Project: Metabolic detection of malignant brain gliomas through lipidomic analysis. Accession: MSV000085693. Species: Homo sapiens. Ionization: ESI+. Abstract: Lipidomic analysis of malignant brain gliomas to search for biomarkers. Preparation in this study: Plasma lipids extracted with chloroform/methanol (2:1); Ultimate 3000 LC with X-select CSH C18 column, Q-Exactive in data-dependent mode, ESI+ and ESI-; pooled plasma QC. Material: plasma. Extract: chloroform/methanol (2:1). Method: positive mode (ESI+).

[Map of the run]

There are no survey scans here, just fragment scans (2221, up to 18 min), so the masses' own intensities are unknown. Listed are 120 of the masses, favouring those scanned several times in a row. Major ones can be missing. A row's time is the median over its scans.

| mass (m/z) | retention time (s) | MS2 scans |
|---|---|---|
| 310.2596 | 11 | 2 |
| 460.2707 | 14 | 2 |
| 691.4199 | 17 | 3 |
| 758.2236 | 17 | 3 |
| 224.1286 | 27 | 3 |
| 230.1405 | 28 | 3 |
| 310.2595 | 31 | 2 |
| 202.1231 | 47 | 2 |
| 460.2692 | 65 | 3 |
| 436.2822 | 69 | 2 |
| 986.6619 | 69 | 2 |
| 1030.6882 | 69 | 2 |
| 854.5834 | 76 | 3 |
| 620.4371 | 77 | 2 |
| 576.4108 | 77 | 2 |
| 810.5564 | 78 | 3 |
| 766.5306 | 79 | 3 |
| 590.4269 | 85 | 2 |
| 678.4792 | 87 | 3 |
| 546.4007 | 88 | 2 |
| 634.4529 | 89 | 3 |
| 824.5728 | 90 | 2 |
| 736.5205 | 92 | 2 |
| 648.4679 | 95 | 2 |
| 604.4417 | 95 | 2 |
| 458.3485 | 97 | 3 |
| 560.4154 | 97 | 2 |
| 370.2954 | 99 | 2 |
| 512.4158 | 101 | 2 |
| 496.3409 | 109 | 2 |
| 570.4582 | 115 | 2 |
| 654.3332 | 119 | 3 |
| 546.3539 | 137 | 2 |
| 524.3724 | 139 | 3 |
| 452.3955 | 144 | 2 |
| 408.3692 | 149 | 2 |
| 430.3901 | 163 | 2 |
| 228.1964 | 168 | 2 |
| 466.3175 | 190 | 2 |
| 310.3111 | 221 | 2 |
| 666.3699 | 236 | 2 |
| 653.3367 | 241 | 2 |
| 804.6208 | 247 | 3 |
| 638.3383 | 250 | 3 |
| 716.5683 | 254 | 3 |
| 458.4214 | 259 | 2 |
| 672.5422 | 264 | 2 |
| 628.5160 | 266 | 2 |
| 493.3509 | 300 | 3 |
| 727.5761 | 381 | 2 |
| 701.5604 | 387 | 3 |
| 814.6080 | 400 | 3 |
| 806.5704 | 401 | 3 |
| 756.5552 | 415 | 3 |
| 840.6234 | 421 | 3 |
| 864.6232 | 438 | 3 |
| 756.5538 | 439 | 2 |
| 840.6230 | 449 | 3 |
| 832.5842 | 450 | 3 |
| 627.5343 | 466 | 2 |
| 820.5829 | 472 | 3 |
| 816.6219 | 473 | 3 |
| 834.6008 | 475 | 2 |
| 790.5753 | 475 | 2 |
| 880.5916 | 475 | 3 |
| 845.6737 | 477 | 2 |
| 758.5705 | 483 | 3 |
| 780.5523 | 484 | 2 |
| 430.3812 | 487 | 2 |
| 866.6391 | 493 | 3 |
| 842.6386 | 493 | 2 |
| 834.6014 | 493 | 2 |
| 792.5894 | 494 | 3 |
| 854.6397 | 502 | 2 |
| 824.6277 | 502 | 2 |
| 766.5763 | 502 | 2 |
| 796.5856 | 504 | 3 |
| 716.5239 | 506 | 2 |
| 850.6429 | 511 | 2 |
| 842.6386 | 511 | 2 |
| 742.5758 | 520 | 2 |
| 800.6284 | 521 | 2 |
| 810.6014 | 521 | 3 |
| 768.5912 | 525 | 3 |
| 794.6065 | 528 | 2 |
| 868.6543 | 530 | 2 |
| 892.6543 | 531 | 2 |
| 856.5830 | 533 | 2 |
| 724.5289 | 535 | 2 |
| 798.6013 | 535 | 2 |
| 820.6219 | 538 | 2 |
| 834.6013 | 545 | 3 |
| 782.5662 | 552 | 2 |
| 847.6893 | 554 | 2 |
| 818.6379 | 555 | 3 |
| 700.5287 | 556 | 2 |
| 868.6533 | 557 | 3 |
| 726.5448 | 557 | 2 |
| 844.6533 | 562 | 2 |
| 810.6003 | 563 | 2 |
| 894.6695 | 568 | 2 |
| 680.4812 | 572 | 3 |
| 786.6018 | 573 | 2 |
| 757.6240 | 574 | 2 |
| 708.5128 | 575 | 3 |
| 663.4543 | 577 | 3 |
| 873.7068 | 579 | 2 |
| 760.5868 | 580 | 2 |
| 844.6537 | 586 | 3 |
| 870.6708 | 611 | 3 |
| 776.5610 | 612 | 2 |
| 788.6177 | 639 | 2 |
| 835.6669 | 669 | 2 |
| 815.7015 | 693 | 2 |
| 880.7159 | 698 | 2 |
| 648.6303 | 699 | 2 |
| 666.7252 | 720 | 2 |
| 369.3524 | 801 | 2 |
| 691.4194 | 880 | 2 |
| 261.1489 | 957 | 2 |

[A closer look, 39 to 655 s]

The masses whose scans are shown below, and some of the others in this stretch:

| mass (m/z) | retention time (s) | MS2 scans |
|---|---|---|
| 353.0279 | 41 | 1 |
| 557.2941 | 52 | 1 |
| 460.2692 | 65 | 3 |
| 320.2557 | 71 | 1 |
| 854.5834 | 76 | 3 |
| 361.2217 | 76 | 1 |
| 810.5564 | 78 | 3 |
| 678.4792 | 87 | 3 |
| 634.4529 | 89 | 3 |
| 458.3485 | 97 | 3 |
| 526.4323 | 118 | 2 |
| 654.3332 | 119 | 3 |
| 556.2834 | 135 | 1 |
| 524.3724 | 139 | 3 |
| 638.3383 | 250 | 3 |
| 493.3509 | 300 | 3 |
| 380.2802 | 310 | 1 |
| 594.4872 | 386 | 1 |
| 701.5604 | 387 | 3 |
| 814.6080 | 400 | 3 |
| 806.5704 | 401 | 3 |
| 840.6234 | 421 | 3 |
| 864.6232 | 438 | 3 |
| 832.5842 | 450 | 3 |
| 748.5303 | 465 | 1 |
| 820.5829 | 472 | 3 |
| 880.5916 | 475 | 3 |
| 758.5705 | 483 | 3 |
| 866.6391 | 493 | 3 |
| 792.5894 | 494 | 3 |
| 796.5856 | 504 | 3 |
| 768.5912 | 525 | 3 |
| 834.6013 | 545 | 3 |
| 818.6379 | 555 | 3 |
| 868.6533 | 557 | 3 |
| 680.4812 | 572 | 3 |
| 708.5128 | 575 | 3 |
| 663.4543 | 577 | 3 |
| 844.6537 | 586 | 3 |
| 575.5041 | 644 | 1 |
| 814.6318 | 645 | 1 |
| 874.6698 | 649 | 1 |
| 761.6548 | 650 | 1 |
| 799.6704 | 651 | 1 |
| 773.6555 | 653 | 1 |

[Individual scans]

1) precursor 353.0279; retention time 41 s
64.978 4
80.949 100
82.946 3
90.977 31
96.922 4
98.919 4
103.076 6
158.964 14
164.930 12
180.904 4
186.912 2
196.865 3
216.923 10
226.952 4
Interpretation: Likely inorganic or metal-containing ion. Estimated probability 0.65.

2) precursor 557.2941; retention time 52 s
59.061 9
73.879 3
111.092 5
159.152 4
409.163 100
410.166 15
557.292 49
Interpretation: Low-mass fragments fit 111.092 C6H11N2+, 59.061 C2H7N2+. Formula: undetermined. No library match.

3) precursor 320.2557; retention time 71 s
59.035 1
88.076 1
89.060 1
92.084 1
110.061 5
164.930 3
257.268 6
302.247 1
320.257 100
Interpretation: Ion formula probably C18H35NNaO2+. This ion alone may not settle the call.

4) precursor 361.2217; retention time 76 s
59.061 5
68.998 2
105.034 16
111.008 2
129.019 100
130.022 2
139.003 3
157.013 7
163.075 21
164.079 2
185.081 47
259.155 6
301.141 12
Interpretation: Likely Tributyl citrate, CCCCOC(=O)CC(O)(CC(=O)OCCCC)C(=O)OCCCC or a close isomer (C18H32O7, [M+H]+). Estimated probability 0.87.
Peaks: 105.034 = C7H5O+ | 129.019 = C5H5O4+ | 157.013 = C6H5O5+ | 163.075 = C10H11O2+ | 185.081 = C9H13O4+ (C9H20O3 lost) | 259.155 = C13H23O5+ (C5H10O2 lost)
Chance of each structure for C18H32O7 [M+H]+: Tributyl citrate, CCCCOC(=O)CC(O)(CC(=O)OCCCC)C(=O)OCCCC 0.39 | tris(2-methylpropyl) 2-hydroxypropane-1,2,3-tricarboxylate, CC(C)COC(=O)CC(O)(CC(=O)OCC(C)C)C(=O)OCC(C)C 0.05 | something else 0.56

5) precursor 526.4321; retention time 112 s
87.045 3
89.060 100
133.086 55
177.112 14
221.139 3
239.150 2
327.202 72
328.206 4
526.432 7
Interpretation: Likely formula C27H56O8 ([M+NH4]+, ion C27H60NO8+). Estimated probability 0.88.

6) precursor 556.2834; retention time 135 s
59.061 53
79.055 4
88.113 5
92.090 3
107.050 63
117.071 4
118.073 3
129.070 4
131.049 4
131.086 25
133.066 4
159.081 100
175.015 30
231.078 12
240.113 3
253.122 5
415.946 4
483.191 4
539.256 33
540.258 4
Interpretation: Low-mass fragments fit 131.086 C10H11+, 107.050 C7H7O+, 88.113 C5H14N+, 59.061 C2H7N2+. Ranked ion formulas (unconfirmed): C33H38N3O5+ 0.10. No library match.

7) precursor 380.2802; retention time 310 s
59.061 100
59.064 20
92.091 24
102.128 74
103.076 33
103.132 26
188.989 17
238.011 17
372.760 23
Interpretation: Ion formula probably C22H38NO4+. Some main peaks are unassigned, so the spectrum may be mixed.

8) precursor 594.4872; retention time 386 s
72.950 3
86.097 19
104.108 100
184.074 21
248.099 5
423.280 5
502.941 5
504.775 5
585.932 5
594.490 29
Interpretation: Likely formula C32H68NO6P ([M+H]+, ion C32H69NO6P+). Estimated probability 0.89.
Peaks: 86.097 = C5H12N+ | 104.108 = C5H14NO+ | 184.074 = C5H15NO4P+ | 594.490 = C32H69NO6P+ (precursor)

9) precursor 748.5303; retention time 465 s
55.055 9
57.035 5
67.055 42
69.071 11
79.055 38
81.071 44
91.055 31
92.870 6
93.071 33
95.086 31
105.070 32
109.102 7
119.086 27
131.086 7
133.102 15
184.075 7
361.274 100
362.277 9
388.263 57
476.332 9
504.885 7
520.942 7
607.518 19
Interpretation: Ion formula probably C43H75NO7P+. Estimated probability 0.80.
Peaks: 55.055 = C4H7+ | 57.035 = C3H5O+ | 67.055 = C5H7+ | 69.071 = C5H9+ | 79.055 = C6H7+ | 81.071 = C6H9+ | 91.055 = C7H7+ | 93.071 = C7H9+ | 95.086 = C7H11+ | 105.070 = C8H9+ | 109.102 = C8H13+ | 119.086 = C9H11+ | 131.086 = C10H11+ | 133.102 = C10H13+ | 388.263 = C20H39NO4P+ | 476.332 = C28H47NO3P+

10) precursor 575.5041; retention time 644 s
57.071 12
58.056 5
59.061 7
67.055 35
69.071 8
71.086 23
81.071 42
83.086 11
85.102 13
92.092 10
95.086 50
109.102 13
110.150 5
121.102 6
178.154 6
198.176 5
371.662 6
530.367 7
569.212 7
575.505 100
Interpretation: Ion formula probably C37H67O4+. This spectrum alone may not be enough to confirm it. Estimated probability 0.60.
Peaks: 57.071 = C4H9+ | 67.055 = C5H7+ | 69.071 = C5H9+ | 71.086 = C5H11+ | 81.071 = C6H9+ | 83.086 = C6H11+ | 85.102 = C6H13+ | 95.086 = C7H11+ | 109.102 = C8H13+ | 121.102 = C9H13+ | 575.505 = C37H67O4+ (precursor)

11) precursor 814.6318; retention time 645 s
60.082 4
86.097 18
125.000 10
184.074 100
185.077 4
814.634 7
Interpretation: Lipid: PC 38:2 (C46H88NO8P, [M+H]+).
Peaks: 86.097 = C5H12N+ | 125.000 = C2H6O4P+ | 184.074 = C5H15NO4P+ | 814.634 = C46H89NO8P+ (precursor)

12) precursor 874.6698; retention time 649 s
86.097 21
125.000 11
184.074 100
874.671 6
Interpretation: Level 3: PC O-44:7 | C52H92NO7P | [M+H]+.
Peaks: 86.097 = C5H12N+ | 125.000 = C2H6O4P+ | 184.074 = C5H15NO4P+ | 874.671 = C52H93NO7P+ (precursor)

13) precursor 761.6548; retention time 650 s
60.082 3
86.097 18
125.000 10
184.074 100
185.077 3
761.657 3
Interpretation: Lipid: SM 38:0;O2 (C43H89N2O6P, [M+H]+). Sum composition; the individual chains are not resolved.
Peaks: 86.097 = C5H12N+ | 125.000 = C2H6O4P+ | 184.074 = C5H15NO4P+ | 761.657 = C43H90N2O6P+ (precursor)

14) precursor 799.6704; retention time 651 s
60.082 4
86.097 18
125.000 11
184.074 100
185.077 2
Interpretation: Lipid: SM 41:2;O2 (C46H91N2O6P, [M+H]+).
Peaks: 86.097 = C5H12N+ | 125.000 = C2H6O4P+ | 184.074 = C5H15NO4P+

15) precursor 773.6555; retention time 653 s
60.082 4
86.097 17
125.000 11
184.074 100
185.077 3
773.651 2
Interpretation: Fragments are those of a sphingomyelin. Mass fits SM 39:1;O2, C44H89N2O6P, as [M+H]+.
Peaks: 86.097 = C5H12N+ | 125.000 = C2H6O4P+ | 184.074 = C5H15NO4P+ | 773.651 = C44H90N2O6P+ (precursor)

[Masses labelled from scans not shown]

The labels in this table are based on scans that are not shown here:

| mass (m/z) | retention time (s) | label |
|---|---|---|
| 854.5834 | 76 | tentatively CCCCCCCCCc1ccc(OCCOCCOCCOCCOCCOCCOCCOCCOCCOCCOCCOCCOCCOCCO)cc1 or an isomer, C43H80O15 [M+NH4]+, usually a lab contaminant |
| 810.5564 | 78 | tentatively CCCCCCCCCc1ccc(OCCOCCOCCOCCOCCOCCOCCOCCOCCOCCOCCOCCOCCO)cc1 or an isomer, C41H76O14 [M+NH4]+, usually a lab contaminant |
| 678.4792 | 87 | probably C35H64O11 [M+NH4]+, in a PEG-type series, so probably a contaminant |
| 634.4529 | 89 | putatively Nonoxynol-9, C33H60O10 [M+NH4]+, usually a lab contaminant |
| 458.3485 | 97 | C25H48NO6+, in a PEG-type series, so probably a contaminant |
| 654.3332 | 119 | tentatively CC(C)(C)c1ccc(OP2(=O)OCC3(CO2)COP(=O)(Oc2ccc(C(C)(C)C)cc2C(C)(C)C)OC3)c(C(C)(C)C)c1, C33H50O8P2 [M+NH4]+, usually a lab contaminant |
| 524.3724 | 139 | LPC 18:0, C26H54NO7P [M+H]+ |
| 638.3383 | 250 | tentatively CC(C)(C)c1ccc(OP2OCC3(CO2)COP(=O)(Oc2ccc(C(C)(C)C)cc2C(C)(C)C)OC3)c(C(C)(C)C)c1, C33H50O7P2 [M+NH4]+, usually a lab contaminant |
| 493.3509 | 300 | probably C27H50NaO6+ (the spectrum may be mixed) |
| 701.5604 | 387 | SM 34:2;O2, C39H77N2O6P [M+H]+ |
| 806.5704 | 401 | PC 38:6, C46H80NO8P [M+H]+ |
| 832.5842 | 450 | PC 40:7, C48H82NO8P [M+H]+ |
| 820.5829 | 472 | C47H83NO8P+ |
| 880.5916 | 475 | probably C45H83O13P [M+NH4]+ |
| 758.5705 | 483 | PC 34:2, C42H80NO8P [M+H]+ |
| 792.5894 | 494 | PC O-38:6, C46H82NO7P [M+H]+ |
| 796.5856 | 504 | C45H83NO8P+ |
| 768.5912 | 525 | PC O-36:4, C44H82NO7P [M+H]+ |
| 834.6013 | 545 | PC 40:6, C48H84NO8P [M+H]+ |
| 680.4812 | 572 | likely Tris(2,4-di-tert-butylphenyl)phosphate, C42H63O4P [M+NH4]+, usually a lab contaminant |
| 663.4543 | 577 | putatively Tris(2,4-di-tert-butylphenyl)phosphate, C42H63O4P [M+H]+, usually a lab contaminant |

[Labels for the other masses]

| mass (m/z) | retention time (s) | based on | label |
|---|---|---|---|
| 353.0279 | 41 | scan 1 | probably an inorganic or metal-containing ion |
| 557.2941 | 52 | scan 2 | unknown |
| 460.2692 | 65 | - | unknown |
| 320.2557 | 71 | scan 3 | tentatively C18H35NNaO2+ |
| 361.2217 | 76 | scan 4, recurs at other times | likely Tributyl citrate or an isomer, C18H32O7 [M+H]+, usually a lab contaminant (perhaps background, or a peak's tail) |
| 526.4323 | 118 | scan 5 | probably C27H56O8 [M+NH4]+, in a PEG-type series, so probably a contaminant |
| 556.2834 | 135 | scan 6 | unknown |
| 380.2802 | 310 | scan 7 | tentatively C22H38NO4+ (the spectrum may be mixed) |
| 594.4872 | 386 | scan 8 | probably C32H68NO6P [M+H]+ |
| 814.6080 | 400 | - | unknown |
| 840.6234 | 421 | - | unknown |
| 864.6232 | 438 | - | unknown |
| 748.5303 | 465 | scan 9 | tentatively C43H75NO7P+ |
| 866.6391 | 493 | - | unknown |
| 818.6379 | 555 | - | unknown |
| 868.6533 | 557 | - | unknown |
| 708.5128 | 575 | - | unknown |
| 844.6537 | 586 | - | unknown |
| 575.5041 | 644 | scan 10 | tentatively C37H67O4+ |
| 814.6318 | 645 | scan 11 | PC 38:2, C46H88NO8P [M+H]+ |
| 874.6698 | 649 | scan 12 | PC O-44:7, C52H92NO7P [M+H]+ |
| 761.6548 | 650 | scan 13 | SM 38:0;O2, C43H89N2O6P [M+H]+ |
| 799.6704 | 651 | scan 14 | SM 41:2;O2, C46H91N2O6P [M+H]+ |
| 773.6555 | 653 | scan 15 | SM 39:1;O2, C44H89N2O6P [M+H]+ |